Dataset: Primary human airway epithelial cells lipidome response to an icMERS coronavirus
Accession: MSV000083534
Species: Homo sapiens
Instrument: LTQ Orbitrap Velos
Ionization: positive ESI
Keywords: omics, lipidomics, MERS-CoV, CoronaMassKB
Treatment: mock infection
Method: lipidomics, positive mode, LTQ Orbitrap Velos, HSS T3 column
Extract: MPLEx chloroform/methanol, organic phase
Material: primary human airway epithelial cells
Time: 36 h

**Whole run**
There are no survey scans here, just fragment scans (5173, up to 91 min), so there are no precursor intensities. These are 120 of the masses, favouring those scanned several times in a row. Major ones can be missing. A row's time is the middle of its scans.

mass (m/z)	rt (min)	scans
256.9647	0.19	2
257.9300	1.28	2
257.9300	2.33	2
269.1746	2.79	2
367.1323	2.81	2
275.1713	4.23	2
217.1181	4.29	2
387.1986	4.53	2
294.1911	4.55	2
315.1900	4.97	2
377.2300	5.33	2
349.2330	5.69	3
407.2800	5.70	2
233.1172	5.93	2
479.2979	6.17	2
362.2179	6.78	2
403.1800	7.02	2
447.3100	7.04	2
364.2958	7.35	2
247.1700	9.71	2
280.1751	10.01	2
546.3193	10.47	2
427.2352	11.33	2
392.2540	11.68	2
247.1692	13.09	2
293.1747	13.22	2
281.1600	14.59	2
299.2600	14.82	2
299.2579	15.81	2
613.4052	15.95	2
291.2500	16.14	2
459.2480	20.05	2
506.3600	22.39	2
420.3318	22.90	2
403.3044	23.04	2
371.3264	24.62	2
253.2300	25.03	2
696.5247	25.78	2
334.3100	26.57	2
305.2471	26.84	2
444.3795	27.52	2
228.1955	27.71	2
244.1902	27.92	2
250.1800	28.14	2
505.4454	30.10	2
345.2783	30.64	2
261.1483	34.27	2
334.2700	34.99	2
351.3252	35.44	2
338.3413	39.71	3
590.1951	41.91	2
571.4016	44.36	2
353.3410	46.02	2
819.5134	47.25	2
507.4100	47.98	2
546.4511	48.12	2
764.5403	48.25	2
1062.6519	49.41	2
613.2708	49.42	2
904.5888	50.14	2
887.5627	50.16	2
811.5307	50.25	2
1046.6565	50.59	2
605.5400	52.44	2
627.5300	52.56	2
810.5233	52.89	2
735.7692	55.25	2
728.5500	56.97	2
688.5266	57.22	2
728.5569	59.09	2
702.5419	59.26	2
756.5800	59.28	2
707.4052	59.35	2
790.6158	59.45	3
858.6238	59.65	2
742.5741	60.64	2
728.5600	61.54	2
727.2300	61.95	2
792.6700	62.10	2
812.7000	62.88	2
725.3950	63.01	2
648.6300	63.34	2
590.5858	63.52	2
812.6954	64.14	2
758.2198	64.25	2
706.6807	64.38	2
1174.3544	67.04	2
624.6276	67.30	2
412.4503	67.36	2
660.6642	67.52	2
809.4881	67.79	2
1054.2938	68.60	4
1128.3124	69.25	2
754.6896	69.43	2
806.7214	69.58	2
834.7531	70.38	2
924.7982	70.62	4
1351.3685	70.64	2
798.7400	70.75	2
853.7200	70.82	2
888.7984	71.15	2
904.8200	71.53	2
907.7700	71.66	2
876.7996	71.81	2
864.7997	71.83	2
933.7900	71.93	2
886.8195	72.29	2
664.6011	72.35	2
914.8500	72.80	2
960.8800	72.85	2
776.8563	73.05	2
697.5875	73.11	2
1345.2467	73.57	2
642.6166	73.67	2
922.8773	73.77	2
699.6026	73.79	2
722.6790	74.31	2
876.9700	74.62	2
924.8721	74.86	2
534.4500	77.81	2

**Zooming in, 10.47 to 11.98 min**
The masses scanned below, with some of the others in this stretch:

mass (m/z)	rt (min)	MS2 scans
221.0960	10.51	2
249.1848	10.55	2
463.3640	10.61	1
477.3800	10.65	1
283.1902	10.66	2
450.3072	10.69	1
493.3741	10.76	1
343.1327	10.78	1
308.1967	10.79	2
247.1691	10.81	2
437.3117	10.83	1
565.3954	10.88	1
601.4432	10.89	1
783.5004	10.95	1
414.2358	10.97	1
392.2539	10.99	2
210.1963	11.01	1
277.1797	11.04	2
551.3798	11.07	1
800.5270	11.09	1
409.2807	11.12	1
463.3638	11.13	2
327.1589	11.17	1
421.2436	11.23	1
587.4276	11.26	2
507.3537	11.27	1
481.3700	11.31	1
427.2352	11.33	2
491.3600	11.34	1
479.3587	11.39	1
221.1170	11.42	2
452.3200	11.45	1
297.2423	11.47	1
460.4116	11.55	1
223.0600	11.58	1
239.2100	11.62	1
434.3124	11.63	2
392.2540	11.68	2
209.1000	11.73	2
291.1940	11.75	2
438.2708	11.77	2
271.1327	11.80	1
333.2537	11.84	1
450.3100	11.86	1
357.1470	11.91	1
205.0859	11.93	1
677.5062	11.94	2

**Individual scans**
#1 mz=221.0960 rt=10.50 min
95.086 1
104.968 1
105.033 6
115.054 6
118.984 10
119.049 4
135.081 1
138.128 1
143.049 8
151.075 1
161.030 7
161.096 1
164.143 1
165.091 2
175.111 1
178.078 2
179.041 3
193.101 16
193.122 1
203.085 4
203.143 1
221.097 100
Ion C16H13O+, likely [M+H]+ of C16H12O; structure open.
Fragment ions: 105.033 C7H5O+ | 115.054 C9H7+ | 119.049 C8H7O+ | 143.049 C10H7O+ | 193.101 C15H13+ | 203.085 C16H11+ | 221.097 precursor

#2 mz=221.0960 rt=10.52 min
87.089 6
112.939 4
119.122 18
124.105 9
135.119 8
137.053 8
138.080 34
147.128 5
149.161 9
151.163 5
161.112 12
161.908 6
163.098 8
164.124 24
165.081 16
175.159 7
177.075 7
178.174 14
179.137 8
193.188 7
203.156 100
The ion is C16H13O+. This scan alone may not settle the call. Some main peaks are unassigned, so the spectrum may be mixed.

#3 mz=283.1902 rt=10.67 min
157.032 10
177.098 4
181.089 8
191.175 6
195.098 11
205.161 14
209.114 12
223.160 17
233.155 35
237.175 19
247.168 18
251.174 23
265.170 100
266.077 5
Best ion formula, uncertain: C16H27O4+. This scan alone may not settle the call. Some main peaks are unassigned, so the spectrum may be mixed.

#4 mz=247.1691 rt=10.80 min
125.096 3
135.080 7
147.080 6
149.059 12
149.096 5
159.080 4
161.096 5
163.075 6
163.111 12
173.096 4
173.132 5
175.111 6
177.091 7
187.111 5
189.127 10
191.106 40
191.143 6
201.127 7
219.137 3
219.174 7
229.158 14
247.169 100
Ion C16H23O2+, likely [M+H]+ of C16H22O2; structure open.
Fragment ions: 125.096 C8H13O+ | 135.080 C9H11O+ | 147.080 C10H11O+ | 149.059 C9H9O2+ | 149.096 C10H13O+ | 159.080 C11H11O+ | 161.096 C11H13O+ | 163.075 C10H11O2+ | 163.111 C11H15O+ | 173.096 C12H13O+ | 173.132 C13H17+ | 175.111 C12H15O+ | 177.091 C11H13O2+ | 187.111 C13H15O+ | 189.127 C13H17O+ | 191.106 C12H15O2+ | 191.143 C13H19O+ | 201.127 C14H17O+ | 219.137 C14H19O2+ | 219.174 C15H23O+ | 229.158 C16H21O+ | 247.169 precursor

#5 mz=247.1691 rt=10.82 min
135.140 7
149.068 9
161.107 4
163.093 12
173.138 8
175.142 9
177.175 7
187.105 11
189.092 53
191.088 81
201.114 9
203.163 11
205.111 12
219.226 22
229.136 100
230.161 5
The ion is C16H23O2+. This scan alone may not settle the call. Some main peaks are unassigned, so the spectrum may be mixed.

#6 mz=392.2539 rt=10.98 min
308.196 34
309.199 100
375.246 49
Best ion formula, uncertain: C21H34N3O4+. This scan alone may not settle the call. Some main peaks are unassigned, so the spectrum may be mixed.

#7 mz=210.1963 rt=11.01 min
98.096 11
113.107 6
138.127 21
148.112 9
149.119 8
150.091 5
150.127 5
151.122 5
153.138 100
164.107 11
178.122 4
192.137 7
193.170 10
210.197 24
Ion C12H24N3+, likely [M+H]+ of C12H23N3; structure open.
Fragment ions: 98.096 C6H12N+ | 113.107 C6H13N2+ | 138.127 C9H16N+ | 150.127 C10H16N+ | 151.122 C9H15N2+ | 153.138 C9H17N2+ | 193.170 C12H21N2+ | 210.197 precursor

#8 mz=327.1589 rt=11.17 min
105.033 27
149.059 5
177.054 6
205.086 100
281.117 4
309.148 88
Ion C20H23O4+, likely [M+H]+ of C20H22O4; structure open. Class: Organooxygen compounds.
Fragment ions: 105.033 C7H5O+ | 149.059 C9H9O2+ | 177.054 C10H9O3+ | 205.086 C12H13O3+ | 281.117 C18H17O3+ | 309.148 C20H21O3+
Candidates for C20H22O4 [M+H]+, with the chance of each: CCOc1ccc(C(=O)CCC(=O)c2ccc(OCC)cc2)cc1 (in silico) (0.21) | something else (0.79)

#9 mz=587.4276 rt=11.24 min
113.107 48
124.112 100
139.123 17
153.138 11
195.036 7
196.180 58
By mass alone: 153.138 C9H17N2+, 139.123 C8H15N2+, 124.112 C8H14N+, 113.107 C6H13N2+. Formula: undetermined. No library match.

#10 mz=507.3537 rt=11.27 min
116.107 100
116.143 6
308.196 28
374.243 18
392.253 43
By mass alone: 116.143 C7H18N+, 116.107 C6H14NO+. Candidate ion formulas, none certain: C27H47N4O5+, score 0.14. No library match.

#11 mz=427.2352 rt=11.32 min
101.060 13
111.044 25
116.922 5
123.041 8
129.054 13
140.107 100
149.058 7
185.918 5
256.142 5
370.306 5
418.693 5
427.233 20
By mass alone: 111.044 C6H7O2+, 101.060 C5H9O2+. Formula: undetermined. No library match.

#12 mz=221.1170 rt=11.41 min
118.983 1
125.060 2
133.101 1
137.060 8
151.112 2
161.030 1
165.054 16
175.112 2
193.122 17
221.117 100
The ion is C13H17O3+.
Fragment ions: 125.060 C7H9O2+ | 133.101 C10H13+ | 137.060 C8H9O2+ | 151.112 C10H15O+ | 165.054 C9H9O3+ | 175.112 C12H15O+ | 193.122 C12H17O2+ | 221.117 precursor

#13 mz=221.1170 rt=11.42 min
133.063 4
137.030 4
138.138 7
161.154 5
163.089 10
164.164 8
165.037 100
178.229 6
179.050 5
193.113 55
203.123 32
The ion is C13H17O3+. This scan alone may not settle the call. Some main peaks are unassigned, so the spectrum may be mixed.

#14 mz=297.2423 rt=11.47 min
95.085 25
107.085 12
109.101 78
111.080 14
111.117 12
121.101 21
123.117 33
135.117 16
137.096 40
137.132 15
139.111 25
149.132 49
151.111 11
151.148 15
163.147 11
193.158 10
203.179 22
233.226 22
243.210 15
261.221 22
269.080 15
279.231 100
The ion is C18H33O3+.
Fragment ions: 95.085 C7H11+ | 107.085 C8H11+ | 109.101 C8H13+ | 111.080 C7H11O+ | 111.117 C8H15+ | 121.101 C9H13+ | 123.117 C9H15+ | 135.117 C10H15+ | 137.096 C9H13O+ | 137.132 C10H17+ | 139.111 C9H15O+ | 149.132 C11H17+ | 151.111 C10H15O+ | 151.148 C11H19+ | 163.147 C12H19+ | 193.158 C13H21O+ | 203.179 C15H23+ | 233.226 C17H29+ | 243.210 C18H27+ | 261.221 C18H29O+ | 279.231 C18H31O2+

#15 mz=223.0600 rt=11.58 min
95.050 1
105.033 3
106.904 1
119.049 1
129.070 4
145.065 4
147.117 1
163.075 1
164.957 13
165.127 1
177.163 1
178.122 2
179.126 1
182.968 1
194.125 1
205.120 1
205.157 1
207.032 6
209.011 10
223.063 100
By mass alone: 95.050 C6H7O+. Formula: undetermined. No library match.

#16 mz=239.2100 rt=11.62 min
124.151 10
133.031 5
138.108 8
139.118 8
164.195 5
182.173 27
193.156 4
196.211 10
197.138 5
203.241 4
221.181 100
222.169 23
Best ion formula, uncertain: C14H27N2O+. This scan alone may not settle the call. Some main peaks are unassigned, so the spectrum may be mixed.

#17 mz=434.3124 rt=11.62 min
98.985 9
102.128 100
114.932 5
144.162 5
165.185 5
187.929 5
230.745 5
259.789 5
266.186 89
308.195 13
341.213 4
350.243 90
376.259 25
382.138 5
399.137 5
By mass alone: 102.128 C6H16N+. Formula: undetermined. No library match.

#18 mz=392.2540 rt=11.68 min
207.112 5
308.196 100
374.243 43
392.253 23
Ion C21H34N3O4+, likely [M+H]+ of C21H33N3O4; structure open. Class: Benzene and substituted derivatives.
Fragment ions: 207.112 C11H15N2O2+ | 308.196 C16H26N3O3+ | 374.243 C21H32N3O3+ | 392.253 precursor
Candidates for C21H33N3O4 [M+H]+, with the chance of each: CC(C)(C)C(=O)Nc1cc(NC(=O)C(C)(C)C)c(O)c(NC(=O)C(C)(C)C)c1 (in silico) (0.04) | CC(C)CC(=O)Nc1cc(NC(=O)CC(C)C)c(O)c(NC(=O)CC(C)C)c1 (in silico) (0.04) | CCCCC(=O)Nc1cc(NC(=O)CCCC)c(O)c(NC(=O)CCCC)c1 (in silico) (0.03) | something else (0.89)

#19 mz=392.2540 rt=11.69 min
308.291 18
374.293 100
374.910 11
The ion is C21H34N3O4+. This scan alone may not settle the call. Some main peaks are unassigned, so the spectrum may be mixed.

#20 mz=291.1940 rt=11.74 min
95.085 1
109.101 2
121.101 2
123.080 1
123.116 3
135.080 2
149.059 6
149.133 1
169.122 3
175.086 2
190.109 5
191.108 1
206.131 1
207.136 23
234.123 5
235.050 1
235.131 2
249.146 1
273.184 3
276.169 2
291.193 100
Neutral losses: H2O to 273.184. By mass alone: 123.116 C9H15+, 121.101 C9H13+, 109.101 C8H13+, 95.085 C7H11+. Formula: undetermined. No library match.

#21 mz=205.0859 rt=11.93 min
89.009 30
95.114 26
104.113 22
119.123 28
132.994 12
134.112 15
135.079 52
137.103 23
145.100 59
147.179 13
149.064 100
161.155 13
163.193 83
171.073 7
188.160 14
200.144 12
Best ion formula, uncertain: C12H13O3+. This scan alone may not settle the call. Some main peaks are unassigned, so the spectrum may be mixed.

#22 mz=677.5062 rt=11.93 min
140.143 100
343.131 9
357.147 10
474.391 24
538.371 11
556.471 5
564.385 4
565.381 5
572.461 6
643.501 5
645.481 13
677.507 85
Neutral losses: CH4O to 645.481. By mass alone: 140.143 C9H18N+. Formula: undetermined. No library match.

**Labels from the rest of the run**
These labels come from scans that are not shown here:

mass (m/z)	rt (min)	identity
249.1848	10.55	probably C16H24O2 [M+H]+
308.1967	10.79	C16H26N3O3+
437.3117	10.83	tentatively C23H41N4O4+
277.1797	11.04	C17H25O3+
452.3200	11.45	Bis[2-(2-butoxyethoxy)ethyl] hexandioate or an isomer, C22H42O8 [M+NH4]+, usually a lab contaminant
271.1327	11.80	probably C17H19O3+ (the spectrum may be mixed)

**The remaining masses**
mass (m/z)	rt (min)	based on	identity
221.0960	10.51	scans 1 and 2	probably C16H12O [M+H]+
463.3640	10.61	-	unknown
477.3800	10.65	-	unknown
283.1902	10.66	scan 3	tentatively C16H27O4+ (the spectrum may be mixed)
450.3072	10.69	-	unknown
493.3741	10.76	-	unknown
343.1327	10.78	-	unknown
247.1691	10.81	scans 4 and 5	probably C16H22O2 [M+H]+
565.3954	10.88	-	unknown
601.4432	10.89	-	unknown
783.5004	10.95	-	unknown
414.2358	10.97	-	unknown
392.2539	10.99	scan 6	tentatively C21H34N3O4+ (the spectrum may be mixed)
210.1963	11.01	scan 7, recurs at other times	probably C12H23N3 [M+H]+ (perhaps background, or a peak's tail)
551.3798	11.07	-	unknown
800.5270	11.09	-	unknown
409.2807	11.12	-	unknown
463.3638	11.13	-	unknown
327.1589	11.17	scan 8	probably C20H22O4 [M+H]+
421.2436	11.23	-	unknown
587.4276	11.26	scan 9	unknown
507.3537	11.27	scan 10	unknown
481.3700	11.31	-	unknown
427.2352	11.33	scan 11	unknown
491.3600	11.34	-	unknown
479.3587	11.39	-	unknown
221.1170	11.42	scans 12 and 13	C13H17O3+
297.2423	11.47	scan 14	C18H33O3+
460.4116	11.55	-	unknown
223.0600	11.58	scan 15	unknown
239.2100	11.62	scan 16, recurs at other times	tentatively C14H27N2O+ (the spectrum may be mixed) (perhaps background, or a peak's tail)
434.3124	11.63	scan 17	unknown
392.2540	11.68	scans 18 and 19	probably C21H33N3O4 [M+H]+
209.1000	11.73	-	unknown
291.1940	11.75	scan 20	unknown
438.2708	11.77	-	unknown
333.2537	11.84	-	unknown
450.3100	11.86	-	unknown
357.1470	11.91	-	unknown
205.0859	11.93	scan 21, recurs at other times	tentatively C12H13O3+ (the spectrum may be mixed) (perhaps background, or a peak's tail)
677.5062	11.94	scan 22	unknown